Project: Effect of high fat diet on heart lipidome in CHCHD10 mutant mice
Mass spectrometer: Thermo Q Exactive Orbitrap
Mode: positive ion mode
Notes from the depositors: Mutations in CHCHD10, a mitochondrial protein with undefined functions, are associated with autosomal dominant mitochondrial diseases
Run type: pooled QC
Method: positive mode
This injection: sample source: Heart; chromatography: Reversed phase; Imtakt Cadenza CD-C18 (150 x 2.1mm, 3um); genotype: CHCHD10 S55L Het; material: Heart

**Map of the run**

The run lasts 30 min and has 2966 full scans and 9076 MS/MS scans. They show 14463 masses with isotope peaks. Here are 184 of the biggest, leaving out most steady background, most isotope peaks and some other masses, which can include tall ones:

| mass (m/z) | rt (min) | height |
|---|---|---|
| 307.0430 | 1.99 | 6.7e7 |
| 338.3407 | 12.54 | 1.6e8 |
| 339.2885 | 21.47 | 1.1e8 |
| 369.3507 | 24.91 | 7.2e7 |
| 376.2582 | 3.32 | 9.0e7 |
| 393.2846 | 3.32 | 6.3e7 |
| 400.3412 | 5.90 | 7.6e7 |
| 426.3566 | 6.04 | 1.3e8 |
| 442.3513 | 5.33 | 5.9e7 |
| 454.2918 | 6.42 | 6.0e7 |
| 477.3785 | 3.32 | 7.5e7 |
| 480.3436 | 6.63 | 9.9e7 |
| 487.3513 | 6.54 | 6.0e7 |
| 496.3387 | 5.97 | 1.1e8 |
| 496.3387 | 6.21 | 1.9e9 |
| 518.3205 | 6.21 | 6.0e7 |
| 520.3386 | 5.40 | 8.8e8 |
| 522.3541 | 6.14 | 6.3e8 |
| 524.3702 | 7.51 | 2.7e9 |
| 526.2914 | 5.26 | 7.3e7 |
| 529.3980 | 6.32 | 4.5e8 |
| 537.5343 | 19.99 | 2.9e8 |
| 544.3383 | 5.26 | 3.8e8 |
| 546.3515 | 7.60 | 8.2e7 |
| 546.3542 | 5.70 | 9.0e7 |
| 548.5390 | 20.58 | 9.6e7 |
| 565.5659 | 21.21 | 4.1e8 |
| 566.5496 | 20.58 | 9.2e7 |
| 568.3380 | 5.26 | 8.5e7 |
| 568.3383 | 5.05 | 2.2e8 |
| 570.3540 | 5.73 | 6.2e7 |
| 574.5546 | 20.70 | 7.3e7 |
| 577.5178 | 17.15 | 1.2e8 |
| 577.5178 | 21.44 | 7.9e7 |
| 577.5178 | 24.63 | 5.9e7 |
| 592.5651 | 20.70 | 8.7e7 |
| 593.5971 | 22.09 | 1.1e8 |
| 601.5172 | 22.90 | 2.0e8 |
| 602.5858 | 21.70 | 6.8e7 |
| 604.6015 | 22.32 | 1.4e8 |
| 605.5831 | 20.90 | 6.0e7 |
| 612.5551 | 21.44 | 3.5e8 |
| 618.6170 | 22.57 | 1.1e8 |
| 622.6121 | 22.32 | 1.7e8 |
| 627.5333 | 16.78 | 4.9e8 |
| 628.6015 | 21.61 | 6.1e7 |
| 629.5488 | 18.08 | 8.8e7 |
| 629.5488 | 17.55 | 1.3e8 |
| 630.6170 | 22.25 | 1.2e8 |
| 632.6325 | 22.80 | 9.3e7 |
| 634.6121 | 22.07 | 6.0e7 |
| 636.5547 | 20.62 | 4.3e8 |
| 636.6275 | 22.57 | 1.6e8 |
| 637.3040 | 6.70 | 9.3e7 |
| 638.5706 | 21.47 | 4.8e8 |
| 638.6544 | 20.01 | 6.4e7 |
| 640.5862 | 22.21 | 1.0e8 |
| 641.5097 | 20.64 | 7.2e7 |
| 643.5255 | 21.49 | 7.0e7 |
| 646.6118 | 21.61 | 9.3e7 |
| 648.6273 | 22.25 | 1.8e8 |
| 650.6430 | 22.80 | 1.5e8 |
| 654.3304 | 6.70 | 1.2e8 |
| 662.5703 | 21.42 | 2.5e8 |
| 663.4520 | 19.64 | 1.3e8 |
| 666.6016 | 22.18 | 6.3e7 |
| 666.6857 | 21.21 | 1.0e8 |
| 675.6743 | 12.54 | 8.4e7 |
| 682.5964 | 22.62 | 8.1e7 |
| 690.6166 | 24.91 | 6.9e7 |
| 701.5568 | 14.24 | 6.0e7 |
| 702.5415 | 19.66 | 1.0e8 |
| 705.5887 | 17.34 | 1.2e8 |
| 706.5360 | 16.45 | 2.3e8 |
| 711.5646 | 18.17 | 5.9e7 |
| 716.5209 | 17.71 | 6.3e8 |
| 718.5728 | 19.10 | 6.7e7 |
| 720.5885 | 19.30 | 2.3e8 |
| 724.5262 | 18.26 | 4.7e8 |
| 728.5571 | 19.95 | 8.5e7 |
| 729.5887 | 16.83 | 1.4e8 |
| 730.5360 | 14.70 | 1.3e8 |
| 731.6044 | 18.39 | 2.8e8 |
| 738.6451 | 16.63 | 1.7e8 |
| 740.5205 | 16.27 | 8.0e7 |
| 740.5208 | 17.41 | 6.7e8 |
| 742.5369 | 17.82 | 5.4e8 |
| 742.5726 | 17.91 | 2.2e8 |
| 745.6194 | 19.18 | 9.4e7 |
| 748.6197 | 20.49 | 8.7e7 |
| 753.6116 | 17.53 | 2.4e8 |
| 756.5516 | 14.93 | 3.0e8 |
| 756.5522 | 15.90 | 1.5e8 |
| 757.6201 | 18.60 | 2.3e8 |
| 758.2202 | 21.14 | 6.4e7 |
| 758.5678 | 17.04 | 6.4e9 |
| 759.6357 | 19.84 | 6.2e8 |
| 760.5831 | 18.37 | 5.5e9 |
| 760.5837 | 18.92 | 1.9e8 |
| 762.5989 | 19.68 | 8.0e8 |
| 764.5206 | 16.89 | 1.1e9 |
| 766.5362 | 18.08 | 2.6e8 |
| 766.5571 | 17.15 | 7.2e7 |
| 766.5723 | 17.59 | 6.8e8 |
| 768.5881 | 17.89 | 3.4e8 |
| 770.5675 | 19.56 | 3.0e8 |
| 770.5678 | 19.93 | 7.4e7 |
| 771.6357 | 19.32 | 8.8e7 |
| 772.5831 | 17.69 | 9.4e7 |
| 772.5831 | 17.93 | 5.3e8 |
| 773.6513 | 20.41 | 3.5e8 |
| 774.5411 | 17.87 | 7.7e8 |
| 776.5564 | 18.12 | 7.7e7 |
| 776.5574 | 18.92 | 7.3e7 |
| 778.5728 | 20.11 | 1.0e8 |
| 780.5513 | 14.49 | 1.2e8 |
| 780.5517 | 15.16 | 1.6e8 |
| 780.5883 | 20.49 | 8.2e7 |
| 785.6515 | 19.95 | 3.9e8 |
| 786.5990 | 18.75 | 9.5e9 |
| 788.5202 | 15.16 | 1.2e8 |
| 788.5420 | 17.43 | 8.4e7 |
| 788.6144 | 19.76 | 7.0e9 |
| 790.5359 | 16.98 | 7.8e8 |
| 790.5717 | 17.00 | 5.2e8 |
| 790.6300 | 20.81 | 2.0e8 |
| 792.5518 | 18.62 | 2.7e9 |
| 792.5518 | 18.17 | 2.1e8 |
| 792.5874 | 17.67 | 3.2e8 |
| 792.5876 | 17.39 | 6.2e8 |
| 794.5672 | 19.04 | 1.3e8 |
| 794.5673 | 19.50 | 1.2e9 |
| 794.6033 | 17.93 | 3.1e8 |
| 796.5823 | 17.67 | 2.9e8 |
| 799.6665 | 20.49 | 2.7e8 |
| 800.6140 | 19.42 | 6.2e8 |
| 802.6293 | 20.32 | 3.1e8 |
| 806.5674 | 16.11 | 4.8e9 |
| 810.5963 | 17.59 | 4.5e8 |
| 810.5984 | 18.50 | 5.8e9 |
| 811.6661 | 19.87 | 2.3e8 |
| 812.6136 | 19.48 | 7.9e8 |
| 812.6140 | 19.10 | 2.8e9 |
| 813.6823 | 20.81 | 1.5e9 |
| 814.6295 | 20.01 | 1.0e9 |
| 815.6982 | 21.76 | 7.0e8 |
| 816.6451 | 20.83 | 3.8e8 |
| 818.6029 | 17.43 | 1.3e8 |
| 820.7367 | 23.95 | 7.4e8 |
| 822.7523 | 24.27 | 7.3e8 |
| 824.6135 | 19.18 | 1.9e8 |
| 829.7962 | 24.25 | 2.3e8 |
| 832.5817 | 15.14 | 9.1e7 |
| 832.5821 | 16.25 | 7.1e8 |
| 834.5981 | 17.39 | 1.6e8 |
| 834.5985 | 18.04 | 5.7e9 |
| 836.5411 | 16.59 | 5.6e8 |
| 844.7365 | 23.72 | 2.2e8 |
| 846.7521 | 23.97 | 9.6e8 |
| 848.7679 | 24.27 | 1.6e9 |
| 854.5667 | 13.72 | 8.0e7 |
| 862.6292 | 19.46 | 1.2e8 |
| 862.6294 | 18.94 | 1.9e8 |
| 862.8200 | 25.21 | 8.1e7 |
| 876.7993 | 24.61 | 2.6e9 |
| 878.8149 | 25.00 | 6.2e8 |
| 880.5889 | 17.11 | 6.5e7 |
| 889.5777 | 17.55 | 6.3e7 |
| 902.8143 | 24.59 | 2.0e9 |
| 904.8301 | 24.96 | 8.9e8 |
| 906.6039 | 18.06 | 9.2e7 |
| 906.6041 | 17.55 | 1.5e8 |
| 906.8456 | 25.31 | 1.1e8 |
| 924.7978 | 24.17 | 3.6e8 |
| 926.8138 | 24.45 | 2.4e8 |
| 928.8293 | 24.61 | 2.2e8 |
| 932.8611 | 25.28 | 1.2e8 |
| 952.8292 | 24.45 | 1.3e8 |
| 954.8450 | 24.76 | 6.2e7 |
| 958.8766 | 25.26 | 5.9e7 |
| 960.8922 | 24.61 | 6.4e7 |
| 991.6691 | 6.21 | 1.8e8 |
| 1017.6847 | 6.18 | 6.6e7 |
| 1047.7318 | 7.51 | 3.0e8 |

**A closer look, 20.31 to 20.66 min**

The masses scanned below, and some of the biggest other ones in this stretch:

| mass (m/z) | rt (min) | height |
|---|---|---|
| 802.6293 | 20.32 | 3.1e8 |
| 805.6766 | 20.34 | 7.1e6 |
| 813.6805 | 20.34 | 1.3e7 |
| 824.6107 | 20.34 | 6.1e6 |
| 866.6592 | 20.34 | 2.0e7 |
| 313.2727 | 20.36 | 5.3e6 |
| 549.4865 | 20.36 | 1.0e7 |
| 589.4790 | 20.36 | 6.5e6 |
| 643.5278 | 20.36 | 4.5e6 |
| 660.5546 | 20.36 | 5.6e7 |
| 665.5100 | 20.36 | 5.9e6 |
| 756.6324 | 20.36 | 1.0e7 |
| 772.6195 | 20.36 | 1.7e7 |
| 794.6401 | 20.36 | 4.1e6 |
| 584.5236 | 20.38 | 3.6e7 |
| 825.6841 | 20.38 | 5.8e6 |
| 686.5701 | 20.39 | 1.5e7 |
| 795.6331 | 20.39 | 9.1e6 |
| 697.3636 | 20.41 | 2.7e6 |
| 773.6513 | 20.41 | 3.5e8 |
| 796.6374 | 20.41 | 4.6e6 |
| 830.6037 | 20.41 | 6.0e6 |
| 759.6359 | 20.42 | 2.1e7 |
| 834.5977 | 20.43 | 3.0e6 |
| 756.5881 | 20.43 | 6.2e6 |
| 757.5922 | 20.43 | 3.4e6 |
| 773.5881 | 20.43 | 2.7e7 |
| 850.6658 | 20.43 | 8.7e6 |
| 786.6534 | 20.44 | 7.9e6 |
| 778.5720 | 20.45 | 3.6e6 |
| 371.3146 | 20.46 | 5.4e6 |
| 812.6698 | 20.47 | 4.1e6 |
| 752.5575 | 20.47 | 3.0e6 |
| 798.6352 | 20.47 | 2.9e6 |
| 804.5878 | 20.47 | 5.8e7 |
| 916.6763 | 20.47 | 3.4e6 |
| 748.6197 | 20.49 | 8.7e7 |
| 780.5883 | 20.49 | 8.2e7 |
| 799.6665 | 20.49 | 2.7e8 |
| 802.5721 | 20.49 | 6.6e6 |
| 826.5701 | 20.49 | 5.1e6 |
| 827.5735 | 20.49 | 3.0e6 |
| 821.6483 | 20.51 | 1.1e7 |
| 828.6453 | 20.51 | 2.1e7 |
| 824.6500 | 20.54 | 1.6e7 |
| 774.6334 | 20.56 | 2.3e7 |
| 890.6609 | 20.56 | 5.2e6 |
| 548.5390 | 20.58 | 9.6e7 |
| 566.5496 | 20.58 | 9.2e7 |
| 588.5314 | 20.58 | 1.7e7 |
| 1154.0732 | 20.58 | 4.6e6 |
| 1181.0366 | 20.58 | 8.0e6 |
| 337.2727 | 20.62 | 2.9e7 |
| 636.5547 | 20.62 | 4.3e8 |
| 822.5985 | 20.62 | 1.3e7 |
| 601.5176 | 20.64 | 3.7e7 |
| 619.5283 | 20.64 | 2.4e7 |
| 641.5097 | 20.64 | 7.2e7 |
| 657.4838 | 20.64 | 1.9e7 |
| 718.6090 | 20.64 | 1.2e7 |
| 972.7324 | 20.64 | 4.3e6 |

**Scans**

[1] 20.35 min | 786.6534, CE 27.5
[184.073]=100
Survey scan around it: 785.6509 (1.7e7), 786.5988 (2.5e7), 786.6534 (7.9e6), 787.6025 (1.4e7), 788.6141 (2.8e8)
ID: Likely the lipid SM 40:2;O2 (C45H89N2O6P, [M+H]+). The selected precursor is its M+1 isotope peak. The spectrum may be mixed.

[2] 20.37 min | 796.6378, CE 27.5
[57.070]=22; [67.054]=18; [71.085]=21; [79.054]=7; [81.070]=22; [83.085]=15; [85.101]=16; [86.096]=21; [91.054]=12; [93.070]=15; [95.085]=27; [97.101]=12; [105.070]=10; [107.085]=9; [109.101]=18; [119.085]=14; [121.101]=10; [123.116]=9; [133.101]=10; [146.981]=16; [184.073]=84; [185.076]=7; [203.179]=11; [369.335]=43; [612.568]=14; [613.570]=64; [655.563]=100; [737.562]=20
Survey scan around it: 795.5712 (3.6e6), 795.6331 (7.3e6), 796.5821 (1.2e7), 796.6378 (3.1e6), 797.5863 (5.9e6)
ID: Fragments with one fitting formula: 133.101 C10H13+, 123.116 C9H15+, 121.101 C9H13+, 119.085 C9H11+, 109.101 C8H13+, 107.085 C8H11+, 105.070 C8H9+, 97.101 C7H13+, 95.085 C7H11+, 93.070 C7H9+, 91.054 C7H7+, 86.096 C5H12N+, 85.101 C6H13+, 83.085 C6H11+, 81.070 C6H9+, 79.054 C6H7+, 71.085 C5H11+, 67.054 C5H7+, 57.070 C4H9+. The spectrum may be mixed.

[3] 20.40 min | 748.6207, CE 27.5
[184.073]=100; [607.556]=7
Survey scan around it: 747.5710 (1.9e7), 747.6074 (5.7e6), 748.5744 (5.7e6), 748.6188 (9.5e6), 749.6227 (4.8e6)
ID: Level 3: PC O-34:0 | C42H86NO7P | [M+H]+.

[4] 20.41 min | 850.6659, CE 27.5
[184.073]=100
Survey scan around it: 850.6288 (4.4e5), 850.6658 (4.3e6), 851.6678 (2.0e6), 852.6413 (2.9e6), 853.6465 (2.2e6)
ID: Likely the lipid PC O-42:5 (C50H92NO7P, [M+H]+).

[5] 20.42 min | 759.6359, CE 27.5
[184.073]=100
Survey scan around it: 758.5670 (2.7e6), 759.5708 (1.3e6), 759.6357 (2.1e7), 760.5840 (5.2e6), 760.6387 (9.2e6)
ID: [M+H]+ of SM 38:1;O2, C43H87N2O6P.

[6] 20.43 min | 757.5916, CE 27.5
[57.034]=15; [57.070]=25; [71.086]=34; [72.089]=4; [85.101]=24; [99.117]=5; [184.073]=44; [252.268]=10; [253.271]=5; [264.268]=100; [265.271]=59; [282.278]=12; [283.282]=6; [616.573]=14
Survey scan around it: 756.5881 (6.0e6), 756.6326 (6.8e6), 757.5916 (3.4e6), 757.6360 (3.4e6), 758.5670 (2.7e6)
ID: Ion formula probably C43H83NO7P+. The selected precursor is its M+1 isotope peak. The spectrum may be mixed.

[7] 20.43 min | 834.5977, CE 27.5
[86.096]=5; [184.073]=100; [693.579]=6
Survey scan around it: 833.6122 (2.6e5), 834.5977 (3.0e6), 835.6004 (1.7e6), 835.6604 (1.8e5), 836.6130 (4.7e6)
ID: The ion is C48H85NO8P+.
Peak assignments:
m/z 86.096 C5H12N+

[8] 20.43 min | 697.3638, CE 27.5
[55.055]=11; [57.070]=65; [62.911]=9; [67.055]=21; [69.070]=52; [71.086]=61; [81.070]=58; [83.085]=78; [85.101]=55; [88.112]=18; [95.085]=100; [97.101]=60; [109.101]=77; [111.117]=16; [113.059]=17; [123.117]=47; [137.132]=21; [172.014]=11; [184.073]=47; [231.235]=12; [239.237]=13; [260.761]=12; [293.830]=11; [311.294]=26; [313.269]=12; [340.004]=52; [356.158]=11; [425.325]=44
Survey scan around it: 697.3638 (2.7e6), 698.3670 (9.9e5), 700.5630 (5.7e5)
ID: Formula candidates: C33H53N4O12+, score 0.11. Fragments with one fitting formula: 137.132 C10H17+, 123.117 C9H15+, 113.059 C6H9O2+, 111.117 C8H15+, 109.101 C8H13+, 97.101 C7H13+, 95.085 C7H11+, 88.112 C5H14N+, 85.101 C6H13+, 83.085 C6H11+, 81.070 C6H9+, 71.086 C5H11+, 69.070 C5H9+, 67.055 C5H7+, 57.070 C4H9+, 55.055 C4H7+.

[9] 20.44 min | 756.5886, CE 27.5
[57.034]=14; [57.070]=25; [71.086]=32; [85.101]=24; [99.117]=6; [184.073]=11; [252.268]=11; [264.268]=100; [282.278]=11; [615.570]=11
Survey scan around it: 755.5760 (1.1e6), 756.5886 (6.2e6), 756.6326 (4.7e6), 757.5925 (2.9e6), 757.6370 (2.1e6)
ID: Ion formula probably C43H83NO7P+. Class: Glycerophospholipids.
Peak assignments:
m/z 57.034 C3H5O+
m/z 57.070 C4H9+
m/z 71.086 C5H11+
m/z 85.101 C6H13+
m/z 99.117 C7H15+
m/z 252.268 C17H34N+
m/z 264.268 C18H34N+
m/z 282.278 C18H36NO+
m/z 615.570 C41H75O3+

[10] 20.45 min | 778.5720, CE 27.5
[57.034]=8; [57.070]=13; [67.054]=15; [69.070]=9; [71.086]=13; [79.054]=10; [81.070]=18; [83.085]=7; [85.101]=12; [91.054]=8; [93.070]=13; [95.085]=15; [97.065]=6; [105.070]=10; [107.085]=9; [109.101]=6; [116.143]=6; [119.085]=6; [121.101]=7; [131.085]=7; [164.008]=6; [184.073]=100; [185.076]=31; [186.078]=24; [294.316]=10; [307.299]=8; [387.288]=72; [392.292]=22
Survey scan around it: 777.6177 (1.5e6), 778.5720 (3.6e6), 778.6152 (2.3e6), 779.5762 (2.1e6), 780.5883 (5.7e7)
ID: The ion is C45H81NO7P+.
Peak assignments:
m/z 57.034 C3H5O+
m/z 57.070 C4H9+
m/z 67.054 C5H7+
m/z 69.070 C5H9+
m/z 71.086 C5H11+
m/z 79.054 C6H7+
m/z 81.070 C6H9+
m/z 83.085 C6H11+
m/z 85.101 C6H13+
m/z 91.054 C7H7+
m/z 93.070 C7H9+
m/z 95.085 C7H11+
m/z 97.065 C6H9O+
m/z 105.070 C8H9+
m/z 107.085 C8H11+
m/z 109.101 C8H13+
m/z 116.143 C7H18N+
m/z 119.085 C9H11+
m/z 121.101 C9H13+
m/z 131.085 C10H11+
m/z 294.316 C20H40N+
m/z 307.299 C21H39O+
m/z 387.288 C25H39O3+
m/z 392.292 C20H43NO4P+

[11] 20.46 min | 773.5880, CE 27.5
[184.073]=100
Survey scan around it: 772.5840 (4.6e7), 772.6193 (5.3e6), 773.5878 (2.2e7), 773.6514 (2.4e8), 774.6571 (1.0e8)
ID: Ion formula probably C43H83NO8P+. The spectrum may be mixed.

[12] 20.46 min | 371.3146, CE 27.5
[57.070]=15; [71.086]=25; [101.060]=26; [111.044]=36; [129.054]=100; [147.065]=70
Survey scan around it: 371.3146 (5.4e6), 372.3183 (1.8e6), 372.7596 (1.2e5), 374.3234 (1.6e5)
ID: Neutral formula C22H42O4 ([M+H]+); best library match Di(2-ethylhexyl) adipate, SMILES C(=O)(CCCCC(=O)OCC(CC)CCCC)OCC(CC)CCCC. (Lipids and lipid-like molecules / Fatty Acyls).
Peak assignments:
m/z 57.070 C4H9+ (piece *CCCC)
m/z 71.086 C5H11+
m/z 101.060 C5H9O2+
m/z 111.044 C6H7O2+
m/z 129.054 C6H9O3+
m/z 147.065 C6H11O4+

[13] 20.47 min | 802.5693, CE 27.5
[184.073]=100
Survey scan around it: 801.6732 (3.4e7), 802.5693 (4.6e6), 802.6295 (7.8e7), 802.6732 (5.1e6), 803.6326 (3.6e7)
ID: The ion is C45H82NNaO7P+. Class: Glycerophospholipids. This ion alone may not settle the call.

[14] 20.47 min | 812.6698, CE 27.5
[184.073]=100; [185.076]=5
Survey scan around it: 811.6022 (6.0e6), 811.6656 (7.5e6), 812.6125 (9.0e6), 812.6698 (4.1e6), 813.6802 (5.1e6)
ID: [M+H]+ of SM 42:3;O2, C47H91N2O6P. The selected precursor is its M+1 isotope peak. The spectrum may be mixed.

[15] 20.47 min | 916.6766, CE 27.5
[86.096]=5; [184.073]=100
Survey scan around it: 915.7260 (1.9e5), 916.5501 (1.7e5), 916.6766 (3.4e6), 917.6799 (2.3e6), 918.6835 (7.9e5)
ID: [M+H]+ of PC 46:7, C54H94NO8P (rule-based lipid annotation). Only the total of carbons and double bonds is known.
Peak assignments:
m/z 86.096 C5H12N+

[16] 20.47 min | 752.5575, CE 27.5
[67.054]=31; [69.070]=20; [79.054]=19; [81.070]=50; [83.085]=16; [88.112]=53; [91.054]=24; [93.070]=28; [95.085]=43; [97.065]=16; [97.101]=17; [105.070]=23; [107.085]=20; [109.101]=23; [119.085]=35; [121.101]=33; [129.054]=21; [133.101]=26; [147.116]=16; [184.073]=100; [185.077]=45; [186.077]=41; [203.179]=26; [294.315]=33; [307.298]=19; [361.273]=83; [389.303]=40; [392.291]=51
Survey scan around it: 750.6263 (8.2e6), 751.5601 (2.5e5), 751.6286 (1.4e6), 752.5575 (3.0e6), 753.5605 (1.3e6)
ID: The ion is C43H79NO7P+. Class: Glycerophospholipids.
Peak assignments:
m/z 67.054 C5H7+
m/z 69.070 C5H9+
m/z 79.054 C6H7+
m/z 81.070 C6H9+
m/z 83.085 C6H11+
m/z 88.112 C5H14N+
m/z 91.054 C7H7+
m/z 93.070 C7H9+
m/z 95.085 C7H11+
m/z 97.065 C6H9O+
m/z 97.101 C7H13+
m/z 105.070 C8H9+
m/z 107.085 C8H11+
m/z 109.101 C8H13+
m/z 119.085 C9H11+
m/z 121.101 C9H13+
m/z 129.054 C6H9O3+
m/z 133.101 C10H13+
m/z 147.116 C11H15+
m/z 203.179 C15H23+
m/z 294.315 C20H40N+
m/z 307.298 C21H39O+
m/z 361.273 C23H37O3+
m/z 389.303 C25H41O3+
m/z 392.291 C20H43NO4P+

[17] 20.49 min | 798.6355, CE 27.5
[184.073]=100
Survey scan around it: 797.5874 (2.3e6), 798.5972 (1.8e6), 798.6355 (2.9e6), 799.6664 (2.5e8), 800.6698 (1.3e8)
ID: C46H89NO7P+; most likely C46H88NO7P as [M+H]+. No structure assigned. Class: Glycerophospholipids.

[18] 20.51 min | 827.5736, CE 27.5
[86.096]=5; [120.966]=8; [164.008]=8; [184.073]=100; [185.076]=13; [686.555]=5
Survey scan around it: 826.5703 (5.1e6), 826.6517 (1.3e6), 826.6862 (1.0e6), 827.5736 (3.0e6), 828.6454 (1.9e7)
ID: Ion formula probably C47H82NNaO7P+. The selected precursor is its M+1 isotope peak.

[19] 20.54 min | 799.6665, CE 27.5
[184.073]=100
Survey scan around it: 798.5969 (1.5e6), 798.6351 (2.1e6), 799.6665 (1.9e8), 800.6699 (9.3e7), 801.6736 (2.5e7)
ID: [M+H]+ of SM 41:2;O2, C46H91N2O6P.

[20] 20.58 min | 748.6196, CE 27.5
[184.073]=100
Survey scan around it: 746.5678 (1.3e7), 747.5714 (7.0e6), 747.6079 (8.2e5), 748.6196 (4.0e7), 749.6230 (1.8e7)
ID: [M+H]+ of PC O-34:0, C42H86NO7P.

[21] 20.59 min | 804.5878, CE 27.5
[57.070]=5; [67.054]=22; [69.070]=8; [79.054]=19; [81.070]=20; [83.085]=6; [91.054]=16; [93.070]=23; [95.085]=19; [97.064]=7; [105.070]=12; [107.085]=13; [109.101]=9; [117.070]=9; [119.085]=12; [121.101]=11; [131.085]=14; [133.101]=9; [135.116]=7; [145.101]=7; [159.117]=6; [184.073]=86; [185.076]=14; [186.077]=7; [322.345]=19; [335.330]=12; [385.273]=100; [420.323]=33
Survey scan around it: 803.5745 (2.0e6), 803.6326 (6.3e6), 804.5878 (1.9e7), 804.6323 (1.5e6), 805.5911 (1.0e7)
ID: The ion is C47H83NO7P+. Class: Glycerophospholipids.
Peak assignments:
m/z 57.070 C4H9+
m/z 67.054 C5H7+
m/z 69.070 C5H9+
m/z 79.054 C6H7+
m/z 81.070 C6H9+
m/z 83.085 C6H11+
m/z 91.054 C7H7+
m/z 93.070 C7H9+
m/z 95.085 C7H11+
m/z 97.064 C6H9O+
m/z 105.070 C8H9+
m/z 107.085 C8H11+
m/z 109.101 C8H13+
m/z 117.070 C9H9+
m/z 119.085 C9H11+
m/z 121.101 C9H13+
m/z 131.085 C10H11+
m/z 133.101 C10H13+
m/z 135.116 C10H15+
m/z 145.101 C11H13+
m/z 159.117 C12H15+
m/z 322.345 C22H44N+
m/z 335.330 C23H43O+
m/z 385.273 C25H37O3+
m/z 420.323 C22H47NO4P+

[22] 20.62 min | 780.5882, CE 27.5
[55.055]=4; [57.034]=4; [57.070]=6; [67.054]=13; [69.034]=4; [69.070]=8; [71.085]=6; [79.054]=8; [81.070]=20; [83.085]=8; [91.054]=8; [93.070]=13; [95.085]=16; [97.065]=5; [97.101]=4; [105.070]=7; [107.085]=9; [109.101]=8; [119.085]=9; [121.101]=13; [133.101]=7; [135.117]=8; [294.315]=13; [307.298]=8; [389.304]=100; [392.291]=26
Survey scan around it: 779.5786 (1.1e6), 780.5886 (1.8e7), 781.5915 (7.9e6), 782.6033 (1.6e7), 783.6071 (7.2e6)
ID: The ion is C45H83NO7P+.
Peak assignments:
m/z 55.055 C4H7+
m/z 57.034 C3H5O+
m/z 57.070 C4H9+
m/z 67.054 C5H7+
m/z 69.034 C4H5O+
m/z 69.070 C5H9+
m/z 71.085 C5H11+
m/z 79.054 C6H7+
m/z 81.070 C6H9+
m/z 83.085 C6H11+
m/z 91.054 C7H7+
m/z 93.070 C7H9+
m/z 95.085 C7H11+
m/z 97.065 C6H9O+
m/z 97.101 C7H13+
m/z 105.070 C8H9+
m/z 107.085 C8H11+
m/z 109.101 C8H13+
m/z 119.085 C9H11+
m/z 121.101 C9H13+
m/z 133.101 C10H13+
m/z 135.117 C10H15+
m/z 294.315 C20H40N+
m/z 307.298 C21H39O+
m/z 389.304 C25H41O3+
m/z 392.291 C20H43NO4P+

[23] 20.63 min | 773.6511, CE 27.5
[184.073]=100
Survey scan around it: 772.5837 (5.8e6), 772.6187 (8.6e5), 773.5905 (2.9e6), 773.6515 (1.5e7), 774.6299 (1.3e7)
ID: sphingomyelin; SM 39:1;O2; C44H89N2O6P; [M+H]+.

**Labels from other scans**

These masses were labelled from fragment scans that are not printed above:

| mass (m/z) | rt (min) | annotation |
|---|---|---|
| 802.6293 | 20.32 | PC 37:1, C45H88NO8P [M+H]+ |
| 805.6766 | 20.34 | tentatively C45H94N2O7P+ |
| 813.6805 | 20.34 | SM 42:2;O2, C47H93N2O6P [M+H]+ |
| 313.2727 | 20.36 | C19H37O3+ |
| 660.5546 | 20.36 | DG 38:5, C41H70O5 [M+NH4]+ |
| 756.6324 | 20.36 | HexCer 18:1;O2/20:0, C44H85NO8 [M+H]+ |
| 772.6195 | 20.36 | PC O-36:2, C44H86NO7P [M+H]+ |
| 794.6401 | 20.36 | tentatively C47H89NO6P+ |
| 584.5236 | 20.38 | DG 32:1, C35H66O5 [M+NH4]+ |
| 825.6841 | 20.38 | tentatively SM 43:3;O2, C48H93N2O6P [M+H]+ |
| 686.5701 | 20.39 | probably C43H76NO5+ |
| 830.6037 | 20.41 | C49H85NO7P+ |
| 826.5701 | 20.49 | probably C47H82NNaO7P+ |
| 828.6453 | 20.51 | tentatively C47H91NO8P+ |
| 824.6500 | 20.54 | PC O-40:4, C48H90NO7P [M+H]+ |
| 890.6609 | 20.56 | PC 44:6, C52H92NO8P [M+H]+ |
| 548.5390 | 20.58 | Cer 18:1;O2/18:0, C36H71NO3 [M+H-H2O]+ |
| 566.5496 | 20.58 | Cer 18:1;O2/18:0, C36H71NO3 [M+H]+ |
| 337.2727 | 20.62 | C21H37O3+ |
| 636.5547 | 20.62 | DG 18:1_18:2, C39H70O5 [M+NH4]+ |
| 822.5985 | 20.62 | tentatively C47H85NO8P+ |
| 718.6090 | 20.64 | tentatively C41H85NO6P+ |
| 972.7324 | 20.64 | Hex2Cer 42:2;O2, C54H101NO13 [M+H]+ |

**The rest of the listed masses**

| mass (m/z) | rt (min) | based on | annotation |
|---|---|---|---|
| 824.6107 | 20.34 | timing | probably [M+Na]+ of the molecule that gives 802.6293 (PC 37:1) |
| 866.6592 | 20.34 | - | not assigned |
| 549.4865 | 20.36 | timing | probably [M+H-H2O]+ of the molecule that gives 584.5236 (DG 32:1) |
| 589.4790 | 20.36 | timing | probably [M+Na]+ of the molecule that gives 584.5236 (DG 32:1) |
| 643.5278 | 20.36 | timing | probably [M+H]+ of the molecule that gives 660.5546 (DG 38:5) |
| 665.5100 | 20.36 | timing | probably [M+Na]+ of the molecule that gives 660.5546 (DG 38:5) |
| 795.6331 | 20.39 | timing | probably [M+Na]+ of the molecule that gives 773.6513 (SM 39:1;O2) |
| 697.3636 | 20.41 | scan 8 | not assigned |
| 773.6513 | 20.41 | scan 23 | SM 39:1;O2, C44H89N2O6P [M+H]+ |
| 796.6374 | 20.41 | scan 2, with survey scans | probably an isotope peak of 795.6331 |
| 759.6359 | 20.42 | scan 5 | SM 38:1;O2, C43H87N2O6P [M+H]+ |
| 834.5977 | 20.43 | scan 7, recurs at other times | C48H85NO8P+ (perhaps background, or a peak's tail) |
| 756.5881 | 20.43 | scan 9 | tentatively C43H83NO7P+ |
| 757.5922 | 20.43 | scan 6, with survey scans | probably an isotope peak of 756.5881 |
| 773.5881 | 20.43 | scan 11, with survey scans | probably an isotope peak of 772.5836 |
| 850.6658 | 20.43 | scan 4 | likely PC O-42:5, C50H92NO7P [M+H]+ |
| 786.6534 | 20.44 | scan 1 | perhaps an isotope peak of C45H90N2O6P+ |
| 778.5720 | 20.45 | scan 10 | C45H81NO7P+ |
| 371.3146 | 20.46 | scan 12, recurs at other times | putatively Di(2-ethylhexyl) adipate, C22H42O4 [M+H]+, usually a lab contaminant (perhaps background, or a peak's tail) |
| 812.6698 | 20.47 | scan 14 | perhaps an isotope peak of C47H92N2O6P+ |
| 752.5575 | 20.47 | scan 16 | C43H79NO7P+ |
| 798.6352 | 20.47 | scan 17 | probably C46H88NO7P [M+H]+ |
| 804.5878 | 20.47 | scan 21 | C47H83NO7P+ |
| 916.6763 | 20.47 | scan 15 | PC 46:7, C54H94NO8P [M+H]+ |
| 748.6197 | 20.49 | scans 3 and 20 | PC O-34:0, C42H86NO7P [M+H]+ |
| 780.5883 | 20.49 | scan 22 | C45H83NO7P+ |
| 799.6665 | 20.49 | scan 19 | SM 41:2;O2, C46H91N2O6P [M+H]+ |
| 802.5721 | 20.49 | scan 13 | probably C45H82NNaO7P+ |
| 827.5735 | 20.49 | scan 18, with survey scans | probably an isotope peak of 826.5701 |
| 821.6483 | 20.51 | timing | probably [M+Na]+ of the molecule that gives 799.6665 (SM 41:2;O2) |
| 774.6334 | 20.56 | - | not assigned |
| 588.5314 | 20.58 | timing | probably [M+Na]+ of the molecule that gives 566.5496 (Cer 18:1;O2/18:0) |
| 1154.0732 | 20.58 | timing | probably [2M+Na]+ of the molecule that gives 566.5496 (Cer 18:1;O2/18:0) |
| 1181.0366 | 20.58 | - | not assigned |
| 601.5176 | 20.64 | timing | probably [M+H-H2O]+ of the molecule that gives 636.5547 (DG 18:1_18:2) |
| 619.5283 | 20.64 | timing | probably [M+H]+ of the molecule that gives 636.5547 (DG 18:1_18:2) |
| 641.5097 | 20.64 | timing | probably [M+Na]+ of the molecule that gives 636.5547 (DG 18:1_18:2) |
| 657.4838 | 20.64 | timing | probably [M+K]+ of the molecule that gives 636.5547 (DG 18:1_18:2) |

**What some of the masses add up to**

- At 20.32 min, 2 masses probably come from one molecule, PC 37:1 (C45H88NO8P): 802.6293 [M+H]+ and 824.6107 [M+Na]+.
- At 20.36 min, 3 masses probably come from one molecule, DG 38:5 (C41H70O5): 660.5546 [M+NH4]+, 643.5278 [M+H]+ and 665.5100 [M+Na]+.
- At 20.38 min, 3 masses probably come from one molecule, DG 32:1 (C35H66O5): 584.5236 [M+NH4]+, 589.4790 [M+Na]+ and 549.4865 [M+H-H2O]+.
- At 20.41 min, 2 masses probably come from one molecule, SM 39:1;O2 (C44H89N2O6P): 773.6513 [M+H]+ and 795.6331 [M+Na]+.
- At 20.49 min, 2 masses probably come from one molecule, SM 41:2;O2 (C46H91N2O6P): 799.6665 [M+H]+ and 821.6483 [M+Na]+.
- At 20.58 min, 3 masses probably come from one molecule, Cer 18:1;O2/18:0 (C36H71NO3): 566.5496 [M+H]+, 588.5314 [M+Na]+ and 1154.0732 [2M+Na]+.
- At 20.62 min, 5 masses probably come from one molecule, DG 18:1_18:2 (C39H70O5): 636.5547 [M+NH4]+, 619.5283 [M+H]+, 641.5097 [M+Na]+, 657.4838 [M+K]+ and 601.5176 [M+H-H2O]+.